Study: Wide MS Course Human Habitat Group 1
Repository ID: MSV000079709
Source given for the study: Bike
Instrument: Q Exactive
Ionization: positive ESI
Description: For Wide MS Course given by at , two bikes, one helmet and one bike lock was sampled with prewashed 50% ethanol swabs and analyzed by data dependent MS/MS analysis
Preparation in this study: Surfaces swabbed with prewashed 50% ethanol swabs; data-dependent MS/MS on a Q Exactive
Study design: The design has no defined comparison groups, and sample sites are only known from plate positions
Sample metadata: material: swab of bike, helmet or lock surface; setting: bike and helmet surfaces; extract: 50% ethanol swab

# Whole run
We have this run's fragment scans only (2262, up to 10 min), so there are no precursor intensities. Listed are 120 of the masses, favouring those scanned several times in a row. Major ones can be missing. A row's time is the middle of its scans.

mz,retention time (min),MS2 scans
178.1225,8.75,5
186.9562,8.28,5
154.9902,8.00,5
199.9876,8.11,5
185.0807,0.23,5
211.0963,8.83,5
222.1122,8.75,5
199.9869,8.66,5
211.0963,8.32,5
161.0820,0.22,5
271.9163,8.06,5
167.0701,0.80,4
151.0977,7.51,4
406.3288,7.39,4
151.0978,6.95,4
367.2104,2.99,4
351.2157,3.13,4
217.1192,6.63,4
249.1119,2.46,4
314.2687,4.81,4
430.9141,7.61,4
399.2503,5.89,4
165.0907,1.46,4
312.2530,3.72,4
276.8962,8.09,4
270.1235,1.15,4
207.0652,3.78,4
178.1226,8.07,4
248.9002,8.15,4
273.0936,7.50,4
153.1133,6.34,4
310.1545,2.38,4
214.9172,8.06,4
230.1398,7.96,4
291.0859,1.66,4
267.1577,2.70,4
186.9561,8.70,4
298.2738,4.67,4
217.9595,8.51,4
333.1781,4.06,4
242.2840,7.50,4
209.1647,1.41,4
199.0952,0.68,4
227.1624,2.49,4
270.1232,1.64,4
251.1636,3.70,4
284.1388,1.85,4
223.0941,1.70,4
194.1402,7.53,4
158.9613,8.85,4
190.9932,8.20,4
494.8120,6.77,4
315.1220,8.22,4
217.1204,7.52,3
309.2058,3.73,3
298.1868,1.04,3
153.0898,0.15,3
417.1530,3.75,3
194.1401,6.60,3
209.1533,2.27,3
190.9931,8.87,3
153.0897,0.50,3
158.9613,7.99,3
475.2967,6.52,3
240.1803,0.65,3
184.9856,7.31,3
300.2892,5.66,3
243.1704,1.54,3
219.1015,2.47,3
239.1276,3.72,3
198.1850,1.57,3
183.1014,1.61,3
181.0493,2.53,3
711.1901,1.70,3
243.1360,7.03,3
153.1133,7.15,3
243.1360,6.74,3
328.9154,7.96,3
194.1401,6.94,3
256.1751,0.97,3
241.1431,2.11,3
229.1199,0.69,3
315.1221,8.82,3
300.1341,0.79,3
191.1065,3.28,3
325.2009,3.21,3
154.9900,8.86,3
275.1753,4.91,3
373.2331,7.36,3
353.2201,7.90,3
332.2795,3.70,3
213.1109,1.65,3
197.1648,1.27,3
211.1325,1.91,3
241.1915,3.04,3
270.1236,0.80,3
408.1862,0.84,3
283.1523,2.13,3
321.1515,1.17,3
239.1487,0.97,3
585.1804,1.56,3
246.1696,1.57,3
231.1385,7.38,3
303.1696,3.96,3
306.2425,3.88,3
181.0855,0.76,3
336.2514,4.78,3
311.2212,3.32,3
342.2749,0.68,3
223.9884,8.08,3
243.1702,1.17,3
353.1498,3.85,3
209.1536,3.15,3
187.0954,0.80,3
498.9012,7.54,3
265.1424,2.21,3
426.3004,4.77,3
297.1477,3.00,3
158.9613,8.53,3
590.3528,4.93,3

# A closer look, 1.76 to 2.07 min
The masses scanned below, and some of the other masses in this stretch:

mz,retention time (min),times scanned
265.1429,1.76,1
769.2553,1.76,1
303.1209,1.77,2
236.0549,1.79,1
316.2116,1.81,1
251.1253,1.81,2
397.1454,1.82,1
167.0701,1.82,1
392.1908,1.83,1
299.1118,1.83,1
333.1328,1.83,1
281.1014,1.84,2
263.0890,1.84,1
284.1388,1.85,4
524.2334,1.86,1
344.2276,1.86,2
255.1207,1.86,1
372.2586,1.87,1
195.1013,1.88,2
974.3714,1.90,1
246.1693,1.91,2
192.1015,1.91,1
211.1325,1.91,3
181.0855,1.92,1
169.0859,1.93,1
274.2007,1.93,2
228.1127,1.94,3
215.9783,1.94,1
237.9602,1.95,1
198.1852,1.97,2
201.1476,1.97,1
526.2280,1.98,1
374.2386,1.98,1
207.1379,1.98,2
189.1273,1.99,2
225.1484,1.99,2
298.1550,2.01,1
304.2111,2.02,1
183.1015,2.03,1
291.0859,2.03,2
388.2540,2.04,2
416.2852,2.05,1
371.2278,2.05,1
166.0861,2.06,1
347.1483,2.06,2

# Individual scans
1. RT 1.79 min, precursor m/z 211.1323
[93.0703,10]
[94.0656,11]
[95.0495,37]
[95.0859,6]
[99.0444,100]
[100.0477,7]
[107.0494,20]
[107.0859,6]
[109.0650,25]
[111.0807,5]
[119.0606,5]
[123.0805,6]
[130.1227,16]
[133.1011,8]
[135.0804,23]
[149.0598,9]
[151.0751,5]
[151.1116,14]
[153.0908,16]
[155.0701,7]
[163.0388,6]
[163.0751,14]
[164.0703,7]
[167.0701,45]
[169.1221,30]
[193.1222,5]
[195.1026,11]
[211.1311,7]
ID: Likely formula C12H18O3 ([M+H]+, ion C12H19O3+). Estimated probability 0.96.
Annotated peaks: 93.0703 = C7H9+; 95.0495 = C6H7O+; 95.0859 = C7H11+; 99.0444 = C5H7O2+; 107.0494 = C7H7O+; 107.0859 = C8H11+; 109.0650 = C7H9O+; 111.0807 = C7H11O+; 123.0805 = C8H11O+ (loss of C4H8O2); 133.1011 = C10H13+ (loss of C2H6O3); 135.0804 = C9H11O+ (loss of C3H8O2); 149.0598 = C9H9O2+; 151.0751 = C9H11O2+ (loss of C3H8O); 151.1116 = C10H15O+ (loss of C2H4O2); 153.0908 = C9H13O2+ (loss of C3H6O); 155.0701 = C8H11O3+ (loss of C4H8); 163.0751 = C10H11O2+; 167.0701 = C9H11O3+ (loss of C3H8); 169.1221 = C10H17O2+ (loss of C2H2O); 193.1222 = C12H17O2+ (loss of H2O); 211.1311 = C12H19O3+ (precursor)

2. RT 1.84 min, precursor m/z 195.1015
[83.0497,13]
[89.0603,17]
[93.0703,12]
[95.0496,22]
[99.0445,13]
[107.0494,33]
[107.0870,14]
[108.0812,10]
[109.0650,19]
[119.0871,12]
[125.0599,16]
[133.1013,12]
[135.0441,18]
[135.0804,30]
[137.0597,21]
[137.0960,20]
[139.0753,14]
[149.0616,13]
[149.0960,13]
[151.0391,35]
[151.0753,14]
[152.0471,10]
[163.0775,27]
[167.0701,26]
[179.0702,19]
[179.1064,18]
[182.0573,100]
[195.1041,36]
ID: Composition C11H15O3+; not identified further. Estimated probability 1.00.
Annotated peaks: 83.0497 = C5H7O+; 93.0703 = C7H9+; 95.0496 = C6H7O+; 99.0445 = C5H7O2+ (loss of C6H8O); 107.0494 = C7H7O+ (loss of C4H8O2); 109.0650 = C7H9O+ (loss of C4H6O2); 125.0599 = C7H9O2+ (loss of C4H6O); 133.1013 = C10H13+ (loss of CH2O3); 135.0441 = C8H7O2+ (loss of C3H8O); 135.0804 = C9H11O+ (loss of C2H4O2); 137.0597 = C8H9O2+ (loss of C3H6O); 137.0960 = C9H13O+ (loss of C2H2O2); 139.0753 = C8H11O2+ (loss of C3H4O); 149.0960 = C10H13O+ (loss of CH2O2); 151.0391 = C8H7O3+ (loss of C3H8); 151.0753 = C9H11O2+ (loss of C2H4O); 167.0701 = C9H11O3+ (loss of C2H4); 179.0702 = C10H11O3+ (loss of CH4)

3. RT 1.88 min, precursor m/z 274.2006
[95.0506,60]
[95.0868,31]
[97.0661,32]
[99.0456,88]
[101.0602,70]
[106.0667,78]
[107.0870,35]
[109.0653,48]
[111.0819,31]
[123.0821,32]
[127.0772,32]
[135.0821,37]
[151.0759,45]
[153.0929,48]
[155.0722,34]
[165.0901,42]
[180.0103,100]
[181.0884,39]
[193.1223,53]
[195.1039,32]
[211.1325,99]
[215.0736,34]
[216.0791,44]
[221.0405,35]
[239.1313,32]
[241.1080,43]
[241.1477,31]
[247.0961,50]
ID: Low-mass fragments fit 101.0602 C5H9O2+.

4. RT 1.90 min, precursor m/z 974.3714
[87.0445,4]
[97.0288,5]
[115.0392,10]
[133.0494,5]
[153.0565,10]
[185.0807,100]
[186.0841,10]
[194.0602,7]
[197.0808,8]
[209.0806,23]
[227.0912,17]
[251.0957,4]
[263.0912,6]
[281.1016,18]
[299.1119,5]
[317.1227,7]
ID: Tentative composition C40H64NO26+. Estimated probability 0.67.
Annotated peaks: 87.0445 = C4H7O2+; 97.0288 = C5H5O2+; 115.0392 = C5H7O3+; 133.0494 = C5H9O4+; 185.0807 = C9H13O4+; 194.0602 = C13H8NO+; 197.0808 = C10H13O4+; 209.0806 = C11H13O4+; 227.0912 = C11H15O5+; 263.0912 = C14H15O5+; 281.1016 = C14H17O6+; 299.1119 = C14H19O7+; 317.1227 = C14H21O8+

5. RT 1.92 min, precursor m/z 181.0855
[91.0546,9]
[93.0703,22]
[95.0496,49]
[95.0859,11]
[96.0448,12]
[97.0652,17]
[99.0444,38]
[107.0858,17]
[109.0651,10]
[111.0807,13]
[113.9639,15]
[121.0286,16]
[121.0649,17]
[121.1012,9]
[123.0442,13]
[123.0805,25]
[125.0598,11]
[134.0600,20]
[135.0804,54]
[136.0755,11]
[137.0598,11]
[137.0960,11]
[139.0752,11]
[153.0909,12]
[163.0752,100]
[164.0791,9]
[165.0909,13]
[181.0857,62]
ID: Composition C10H13O3+; not identified further. Estimated probability 1.00.
Annotated peaks: 91.0546 = C7H7+ (loss of C3H6O3); 93.0703 = C7H9+ (loss of C3H4O3); 95.0496 = C6H7O+ (loss of C4H6O2); 95.0859 = C7H11+ (loss of C3H2O3); 97.0652 = C6H9O+ (loss of C4H4O2); 99.0444 = C5H7O2+ (loss of C5H6O); 107.0858 = C8H11+ (loss of C2H2O3); 109.0651 = C7H9O+ (loss of C3H4O2); 111.0807 = C7H11O+ (loss of C3H2O2); 121.0286 = C7H5O2+ (loss of C3H8O); 121.0649 = C8H9O+ (loss of C2H4O2); 123.0442 = C7H7O2+ (loss of C3H6O); 123.0805 = C8H11O+ (loss of C2H2O2); 125.0598 = C7H9O2+ (loss of C3H4O); 135.0804 = C9H11O+ (loss of CH2O2); 137.0598 = C8H9O2+ (loss of C2H4O); 137.0960 = C9H13O+ (loss of CO2); 139.0752 = C8H11O2+ (loss of C2H2O); 153.0909 = C9H13O2+ (loss of CO); 163.0752 = C10H11O2+ (loss of H2O); 181.0857 = C10H13O3+ (precursor)

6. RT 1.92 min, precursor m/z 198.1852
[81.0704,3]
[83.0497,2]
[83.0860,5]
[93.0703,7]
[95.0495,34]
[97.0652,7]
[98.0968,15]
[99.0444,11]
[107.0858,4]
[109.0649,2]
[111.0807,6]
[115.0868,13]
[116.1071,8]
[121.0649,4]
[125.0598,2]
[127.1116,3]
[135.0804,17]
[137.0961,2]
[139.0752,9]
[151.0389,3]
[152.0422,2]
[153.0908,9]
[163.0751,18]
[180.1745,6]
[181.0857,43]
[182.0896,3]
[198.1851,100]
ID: Likely formula C12H23NO ([M+H]+, ion C12H24NO+).

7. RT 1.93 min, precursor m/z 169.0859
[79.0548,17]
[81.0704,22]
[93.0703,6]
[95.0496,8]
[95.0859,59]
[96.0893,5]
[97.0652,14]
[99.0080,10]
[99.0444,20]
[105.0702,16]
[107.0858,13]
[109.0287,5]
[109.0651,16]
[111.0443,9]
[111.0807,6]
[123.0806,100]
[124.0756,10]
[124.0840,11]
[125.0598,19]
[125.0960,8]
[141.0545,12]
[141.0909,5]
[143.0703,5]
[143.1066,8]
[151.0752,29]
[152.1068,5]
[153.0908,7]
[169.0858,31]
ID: Composition C9H13O3+; not identified further. Estimated probability 1.00.
Annotated peaks: 79.0548 = C6H7+ (loss of C3H6O3); 81.0704 = C6H9+ (loss of C3H4O3); 93.0703 = C7H9+ (loss of C2H4O3); 95.0496 = C6H7O+ (loss of C3H6O2); 95.0859 = C7H11+ (loss of C2H2O3); 97.0652 = C6H9O+ (loss of C3H4O2); 99.0080 = C4H3O3+ (loss of C5H10); 99.0444 = C5H7O2+ (loss of C4H6O); 105.0702 = C8H9+ (loss of CH2O2 + H2O); 107.0858 = C8H11+ (loss of CH2O3); 109.0287 = C6H5O2+ (loss of C3H8O); 109.0651 = C7H9O+ (loss of C2H4O2); 111.0443 = C6H7O2+ (loss of C3H6O); 111.0807 = C7H11O+ (loss of C2H2O2); 123.0806 = C8H11O+ (loss of CH2O2); 125.0598 = C7H9O2+ (loss of C2H4O); 125.0960 = C8H13O+ (loss of CO2); 141.0545 = C7H9O3+ (loss of C2H4); 141.0909 = C8H13O2+ (loss of CO); 143.0703 = C7H11O3+ (loss of C2H2); 151.0752 = C9H11O2+ (loss of H2O); 169.0858 = C9H13O3+ (precursor)

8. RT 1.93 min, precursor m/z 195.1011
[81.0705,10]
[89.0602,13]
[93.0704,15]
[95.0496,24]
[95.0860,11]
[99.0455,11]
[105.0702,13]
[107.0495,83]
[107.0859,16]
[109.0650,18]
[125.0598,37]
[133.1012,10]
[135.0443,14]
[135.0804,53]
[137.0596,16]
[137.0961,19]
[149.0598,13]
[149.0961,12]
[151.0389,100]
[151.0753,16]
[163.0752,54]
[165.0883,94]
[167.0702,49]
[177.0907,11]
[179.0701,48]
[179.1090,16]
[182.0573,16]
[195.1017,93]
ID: Composition C11H15O3+; not identified further. Estimated probability 0.98.
Annotated peaks: 81.0705 = C6H9+; 93.0704 = C7H9+; 95.0496 = C6H7O+; 95.0860 = C7H11+; 105.0702 = C8H9+ (loss of C3H6O3); 107.0495 = C7H7O+ (loss of C4H8O2); 107.0859 = C8H11+ (loss of C3H4O3); 109.0650 = C7H9O+ (loss of C4H6O2); 125.0598 = C7H9O2+ (loss of C4H6O); 133.1012 = C10H13+ (loss of CH2O3); 135.0443 = C8H7O2+ (loss of C3H8O); 135.0804 = C9H11O+ (loss of C2H4O2); 137.0596 = C8H9O2+ (loss of C3H6O); 137.0961 = C9H13O+ (loss of C2H2O2); 149.0598 = C9H9O2+ (loss of C2H6O); 149.0961 = C10H13O+ (loss of CH2O2); 151.0389 = C8H7O3+ (loss of C3H8); 151.0753 = C9H11O2+ (loss of C2H4O); 163.0752 = C10H11O2+ (loss of CH4O); 167.0702 = C9H11O3+ (loss of C2H4); 177.0907 = C11H13O2+ (loss of H2O); 179.0701 = C10H11O3+ (loss of CH4); 195.1017 = C11H15O3+ (precursor)

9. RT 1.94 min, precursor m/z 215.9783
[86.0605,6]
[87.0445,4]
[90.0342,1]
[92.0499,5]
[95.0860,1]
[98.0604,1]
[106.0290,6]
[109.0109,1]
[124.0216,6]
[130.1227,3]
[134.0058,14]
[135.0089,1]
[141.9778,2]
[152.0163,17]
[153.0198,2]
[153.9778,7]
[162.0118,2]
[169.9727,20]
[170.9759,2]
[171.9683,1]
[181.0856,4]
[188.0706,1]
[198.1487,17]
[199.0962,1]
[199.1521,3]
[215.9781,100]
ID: Tentatively 2-Benzothiazolesulfonic acid, O=S(=O)(O)c1nc2ccccc2s1 (C7H5NO3S2, [M+H]+). Estimated probability 0.69.
Annotated peaks: 90.0342 = C6H4N+; 92.0499 = C6H6N+; 106.0290 = C6H4NO+; 109.0109 = C6H5S+; 124.0216 = C6H6NS+ (loss of CO3S); 134.0058 = C7H4NS+ (loss of H2O3S); 141.9778 = C5H4NS2+ (loss of C2H2O3); 152.0163 = C7H6NOS+ (loss of O2S); 153.9778 = C6H4NS2+ (loss of CH2O3); 169.9727 = C6H4NOS2+ (loss of CH2O2); 215.9781 = C7H6NO3S2+ (precursor)
Possible structures for C7H5NO3S2 [M+H]+ (probability): 2-Benzothiazolesulfonic acid, O=S(=O)(O)c1nc2ccccc2s1, p=0.69; none of these, p=0.31

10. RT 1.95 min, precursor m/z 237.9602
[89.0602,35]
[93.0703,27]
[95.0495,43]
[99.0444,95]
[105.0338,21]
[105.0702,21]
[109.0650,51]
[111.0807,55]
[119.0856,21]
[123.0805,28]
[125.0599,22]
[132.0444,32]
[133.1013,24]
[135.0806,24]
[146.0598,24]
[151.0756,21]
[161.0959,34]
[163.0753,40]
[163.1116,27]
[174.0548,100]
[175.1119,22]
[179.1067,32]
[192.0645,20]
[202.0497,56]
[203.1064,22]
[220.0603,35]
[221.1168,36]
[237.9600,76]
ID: Elutes with scan 9, and together they fit one molecule, C7H5NO3S2, as [M+H]+ there and [M+Na]+ here. So this ion is probably C7H5NNaO3S2+.

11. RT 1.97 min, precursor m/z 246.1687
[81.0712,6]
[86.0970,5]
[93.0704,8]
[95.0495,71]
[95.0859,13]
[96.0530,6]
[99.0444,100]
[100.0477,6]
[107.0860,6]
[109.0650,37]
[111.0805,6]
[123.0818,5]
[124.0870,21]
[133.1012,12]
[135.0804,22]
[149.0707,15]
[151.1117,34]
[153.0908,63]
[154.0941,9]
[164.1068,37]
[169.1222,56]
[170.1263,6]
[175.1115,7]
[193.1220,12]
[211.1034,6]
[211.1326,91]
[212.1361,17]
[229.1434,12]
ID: Composition C12H24NO4+; not identified further. Estimated probability 1.00.
Annotated peaks: 93.0704 = C7H9+; 95.0495 = C6H7O+; 95.0859 = C7H11+; 99.0444 = C5H7O2+; 107.0860 = C8H11+; 109.0650 = C7H9O+; 111.0805 = C7H11O+; 133.1012 = C10H13+; 135.0804 = C9H11O+; 151.1117 = C10H15O+; 153.0908 = C9H13O2+; 164.1068 = C10H14NO+; 169.1222 = C10H17O2+ (loss of C2H7NO2); 175.1115 = C12H15O+; 193.1220 = C12H17O2+ (loss of 2 H2O + NH3); 211.1326 = C12H19O3+ (loss of H2O + NH3); 229.1434 = C12H21O4+ (loss of NH3)

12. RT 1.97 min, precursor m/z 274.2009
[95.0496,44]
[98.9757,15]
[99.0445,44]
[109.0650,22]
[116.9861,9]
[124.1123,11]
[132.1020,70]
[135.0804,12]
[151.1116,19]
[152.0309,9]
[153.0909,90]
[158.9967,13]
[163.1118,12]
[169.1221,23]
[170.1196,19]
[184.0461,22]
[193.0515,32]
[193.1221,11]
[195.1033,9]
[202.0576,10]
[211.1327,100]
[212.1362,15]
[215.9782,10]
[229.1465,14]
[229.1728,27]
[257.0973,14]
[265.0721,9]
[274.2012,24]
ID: Tentative composition C14H28NO4+. Estimated probability 0.85.
Annotated peaks: 95.0496 = C6H7O+; 99.0445 = C5H7O2+; 109.0650 = C7H9O+; 135.0804 = C9H11O+; 163.1118 = C11H15O+; 169.1221 = C10H17O2+; 193.1221 = C12H17O2+; 211.1327 = C12H19O3+; 274.2012 = C14H28NO4+ (precursor)

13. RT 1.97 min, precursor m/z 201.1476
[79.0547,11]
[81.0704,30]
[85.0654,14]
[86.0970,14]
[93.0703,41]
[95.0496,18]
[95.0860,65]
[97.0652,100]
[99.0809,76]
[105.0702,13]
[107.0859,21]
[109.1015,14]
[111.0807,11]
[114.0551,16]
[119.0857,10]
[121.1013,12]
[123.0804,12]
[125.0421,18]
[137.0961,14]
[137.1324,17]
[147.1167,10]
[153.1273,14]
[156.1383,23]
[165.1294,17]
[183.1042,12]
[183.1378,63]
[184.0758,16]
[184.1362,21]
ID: Neutral losses: H2O to 183.1378, 3 H2O to 147.1167, CH2O2 + H2O to 137.1324. Low-mass fragments fit 156.1383 C9H18NO+, 153.1273 C10H17O+, 137.1324 C10H17+, 111.0807 C7H11O+, 109.1015 C8H13+, 99.0809 C6H11O+, 97.0652 C6H9O+, 95.0860 C7H11+, 85.0654 C5H9O+, 81.0704 C6H9+.

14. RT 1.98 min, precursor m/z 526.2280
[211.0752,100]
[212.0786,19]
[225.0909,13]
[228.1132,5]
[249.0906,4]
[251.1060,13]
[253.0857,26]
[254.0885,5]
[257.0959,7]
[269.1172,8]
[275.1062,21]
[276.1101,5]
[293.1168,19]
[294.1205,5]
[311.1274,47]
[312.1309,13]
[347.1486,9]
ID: Likely formula C25H32O11 ([M+NH4]+, ion C25H36NO11+). Estimated probability 0.94. Class: Diarylheptanoids.
Annotated peaks: 211.0752 = C14H11O2+; 225.0909 = C15H13O2+; 249.0906 = C17H13O2+; 251.1060 = C17H15O2+; 253.0857 = C16H13O3+; 257.0959 = C19H13O+; 269.1172 = C17H17O3+; 275.1062 = C19H15O2+; 347.1486 = C19H23O6+

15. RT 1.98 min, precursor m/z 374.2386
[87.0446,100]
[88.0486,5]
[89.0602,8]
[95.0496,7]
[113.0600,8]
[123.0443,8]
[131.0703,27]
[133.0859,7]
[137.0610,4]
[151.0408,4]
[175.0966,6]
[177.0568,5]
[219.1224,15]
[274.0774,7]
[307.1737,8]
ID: Tentative composition C15H36NO9+. Estimated probability 0.66.
Annotated peaks: 87.0446 = C4H7O2+; 89.0602 = C4H9O2+; 95.0496 = C6H7O+; 113.0600 = C6H9O2+; 123.0443 = C7H7O2+; 131.0703 = C6H11O3+; 133.0859 = C6H13O3+; 175.0966 = C8H15O4+; 307.1737 = C14H27O7+
Possible structures for C15H32O9 [M+NH4]+ (probability): COC(O)COCCOCCOCCOCCOCCOCCO, p=0.41; none of these, p=0.59

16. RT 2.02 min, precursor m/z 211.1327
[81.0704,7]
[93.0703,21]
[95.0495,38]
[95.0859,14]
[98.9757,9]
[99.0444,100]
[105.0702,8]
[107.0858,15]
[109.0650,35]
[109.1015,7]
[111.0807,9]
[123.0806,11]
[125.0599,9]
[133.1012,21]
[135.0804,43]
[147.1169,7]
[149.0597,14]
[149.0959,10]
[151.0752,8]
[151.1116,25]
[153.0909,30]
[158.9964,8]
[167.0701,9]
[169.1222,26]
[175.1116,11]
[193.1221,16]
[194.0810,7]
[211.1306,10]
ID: Composition C12H19O3+; not identified further. Estimated probability 1.00.
Annotated peaks: 81.0704 = C6H9+; 93.0703 = C7H9+; 95.0495 = C6H7O+; 95.0859 = C7H11+; 99.0444 = C5H7O2+; 105.0702 = C8H9+; 107.0858 = C8H11+; 109.0650 = C7H9O+; 109.1015 = C8H13+; 111.0807 = C7H11O+; 123.0806 = C8H11O+ (loss of C4H8O2); 125.0599 = C7H9O2+ (loss of C5H10O); 133.1012 = C10H13+ (loss of C2H6O3); 135.0804 = C9H11O+ (loss of C3H8O2); 147.1169 = C11H15+ (loss of CH2O2 + H2O); 149.0597 = C9H9O2+; 149.0959 = C10H13O+ (loss of C2H6O2); 151.0752 = C9H11O2+ (loss of C3H8O); 151.1116 = C10H15O+ (loss of C2H4O2); 153.0909 = C9H13O2+ (loss of C3H6O); 167.0701 = C9H11O3+ (loss of C3H8); 169.1222 = C10H17O2+ (loss of C2H2O); 175.1116 = C12H15O+ (loss of 2 H2O); 193.1221 = C12H17O2+ (loss of H2O); 211.1306 = C12H19O3+ (precursor)

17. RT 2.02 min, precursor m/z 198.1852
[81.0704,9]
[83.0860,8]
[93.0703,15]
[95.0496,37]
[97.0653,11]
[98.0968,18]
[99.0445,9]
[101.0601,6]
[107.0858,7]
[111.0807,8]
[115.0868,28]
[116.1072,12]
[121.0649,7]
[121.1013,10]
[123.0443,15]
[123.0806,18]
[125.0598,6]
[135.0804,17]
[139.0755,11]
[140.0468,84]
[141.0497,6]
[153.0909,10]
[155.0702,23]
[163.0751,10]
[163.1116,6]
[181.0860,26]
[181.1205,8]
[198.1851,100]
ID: Likely formula C12H23NO ([M+H]+, ion C12H24NO+). Some main peaks are unassigned, so the spectrum may be mixed.

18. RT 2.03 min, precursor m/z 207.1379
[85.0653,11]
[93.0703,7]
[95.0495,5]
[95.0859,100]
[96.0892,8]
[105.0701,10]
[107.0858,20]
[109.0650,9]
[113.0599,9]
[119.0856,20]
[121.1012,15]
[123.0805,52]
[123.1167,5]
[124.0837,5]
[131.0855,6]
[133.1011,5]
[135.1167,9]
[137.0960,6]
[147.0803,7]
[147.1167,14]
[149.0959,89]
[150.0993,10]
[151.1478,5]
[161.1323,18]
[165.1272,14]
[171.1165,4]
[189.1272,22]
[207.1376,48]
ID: Composition C13H19O2+; not identified further. Estimated probability 1.00.
Annotated peaks: 85.0653 = C5H9O+; 93.0703 = C7H9+; 95.0495 = C6H7O+; 95.0859 = C7H11+; 105.0701 = C8H9+; 107.0858 = C8H11+; 109.0650 = C7H9O+ (loss of C6H10O); 113.0599 = C6H9O2+ (loss of C7H10); 119.0856 = C9H11+ (loss of C4H8O2); 121.1012 = C9H13+ (loss of C4H6O2); 123.0805 = C8H11O+ (loss of C5H8O); 123.1167 = C9H15+ (loss of C4H4O2); 131.0855 = C10H11+ (loss of C3H8O2); 133.1011 = C10H13+ (loss of C3H6O2); 135.1167 = C10H15+ (loss of C3H4O2); 137.0960 = C9H13O+ (loss of C4H6O); 147.0803 = C10H11O+ (loss of C3H8O); 147.1167 = C11H15+ (loss of C2H4O2); 149.0959 = C10H13O+ (loss of C3H6O); 151.1478 = C11H19+ (loss of C2O2); 161.1323 = C12H17+ (loss of CH2O2); 165.1272 = C11H17O+ (loss of C2H2O); 171.1165 = C13H15+ (loss of 2 H2O); 189.1272 = C13H17O+ (loss of H2O); 207.1376 = C13H19O2+ (precursor)

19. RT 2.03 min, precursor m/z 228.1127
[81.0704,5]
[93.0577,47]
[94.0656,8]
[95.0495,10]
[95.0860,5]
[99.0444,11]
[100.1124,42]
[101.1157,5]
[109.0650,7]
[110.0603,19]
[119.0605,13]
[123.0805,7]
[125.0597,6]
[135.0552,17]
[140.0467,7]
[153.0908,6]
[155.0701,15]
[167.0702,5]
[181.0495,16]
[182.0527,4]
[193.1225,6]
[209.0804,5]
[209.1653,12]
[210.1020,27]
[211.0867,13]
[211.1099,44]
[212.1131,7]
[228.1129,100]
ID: Likely formula C13H13N3O ([M+H]+, ion C13H14N3O+). Estimated probability 0.77.
Annotated peaks: 81.0704 = C6H9+; 93.0577 = C6H7N+•; 94.0656 = C6H8N+; 95.0495 = C6H7O+; 95.0860 = C7H11+; 109.0650 = C7H9O+; 110.0603 = C6H8NO+; 119.0605 = C7H7N2+; 123.0805 = C8H11O+; 135.0552 = C7H7N2O+ (loss of C6H7N); 210.1020 = C13H12N3+ (loss of H2O); 211.0867 = C13H11N2O+ (loss of NH3); 211.1099 = C13H13N3+•; 228.1129 = C13H14N3O+ (precursor)

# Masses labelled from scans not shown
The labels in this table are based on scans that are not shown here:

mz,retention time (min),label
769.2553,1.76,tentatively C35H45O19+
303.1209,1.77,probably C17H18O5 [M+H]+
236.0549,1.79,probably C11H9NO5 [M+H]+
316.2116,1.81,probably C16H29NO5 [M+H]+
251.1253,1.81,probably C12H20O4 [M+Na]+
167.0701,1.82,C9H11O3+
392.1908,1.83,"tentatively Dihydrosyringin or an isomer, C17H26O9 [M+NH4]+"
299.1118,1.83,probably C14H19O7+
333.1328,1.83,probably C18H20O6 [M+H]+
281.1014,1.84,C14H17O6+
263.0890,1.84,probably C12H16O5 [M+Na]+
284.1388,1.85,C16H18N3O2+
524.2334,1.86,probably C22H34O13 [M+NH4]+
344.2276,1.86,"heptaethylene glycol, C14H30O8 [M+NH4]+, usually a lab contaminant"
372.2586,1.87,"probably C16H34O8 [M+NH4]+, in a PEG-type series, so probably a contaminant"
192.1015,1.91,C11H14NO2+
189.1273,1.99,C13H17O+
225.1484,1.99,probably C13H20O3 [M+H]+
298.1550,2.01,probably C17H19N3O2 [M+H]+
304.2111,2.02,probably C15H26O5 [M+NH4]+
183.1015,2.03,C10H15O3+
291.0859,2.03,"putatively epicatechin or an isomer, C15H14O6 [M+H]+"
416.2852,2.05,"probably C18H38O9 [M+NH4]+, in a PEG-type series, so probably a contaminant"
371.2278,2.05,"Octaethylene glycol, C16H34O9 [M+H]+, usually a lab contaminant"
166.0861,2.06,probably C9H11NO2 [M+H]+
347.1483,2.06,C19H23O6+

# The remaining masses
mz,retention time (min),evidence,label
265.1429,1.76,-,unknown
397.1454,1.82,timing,probably [M+Na]+ of the molecule that gives 392.1908 (tentatively Dihydrosyringin or an isomer)
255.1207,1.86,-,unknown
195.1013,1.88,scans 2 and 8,C11H15O3+
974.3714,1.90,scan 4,tentatively C40H64NO26+
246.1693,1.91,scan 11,C12H24NO4+
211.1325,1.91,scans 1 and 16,probably C12H18O3 [M+H]+
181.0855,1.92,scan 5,C10H13O3+
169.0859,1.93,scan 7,C9H13O3+
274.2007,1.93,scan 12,tentatively C14H28NO4+
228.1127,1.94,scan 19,probably C13H13N3O [M+H]+
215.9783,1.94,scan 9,"tentatively 2-Benzothiazolesulfonic acid, C7H5NO3S2 [M+H]+, usually a lab contaminant"
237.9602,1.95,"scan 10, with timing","probably [M+Na]+ of the molecule that gives 215.9783 (tentatively 2-Benzothiazolesulfonic acid), usually a lab contaminant"
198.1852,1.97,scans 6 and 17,probably C12H23NO [M+H]+
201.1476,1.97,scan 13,unknown
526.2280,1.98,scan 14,probably C25H32O11 [M+NH4]+
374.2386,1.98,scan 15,tentatively C15H36NO9+
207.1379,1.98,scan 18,C13H19O2+
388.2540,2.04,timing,"probably [M+NH4]+ of the molecule that gives 371.2278 (Octaethylene glycol), usually a lab contaminant"

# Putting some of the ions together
- At 1.83 min, 2 masses probably come from one molecule, tentatively Dihydrosyringin or an isomer (C17H26O9): 392.1908 [M+NH4]+ and 397.1454 [M+Na]+.
- At 1.94 min, 2 masses probably come from one molecule, tentatively 2-Benzothiazolesulfonic acid (C7H5NO3S2), usually a lab contaminant: 215.9783 [M+H]+ and 237.9602 [M+Na]+.
- At 2.05 min, 2 masses probably come from one molecule, Octaethylene glycol (C16H34O9), usually a lab contaminant: 371.2278 [M+H]+ and 388.2540 [M+NH4]+.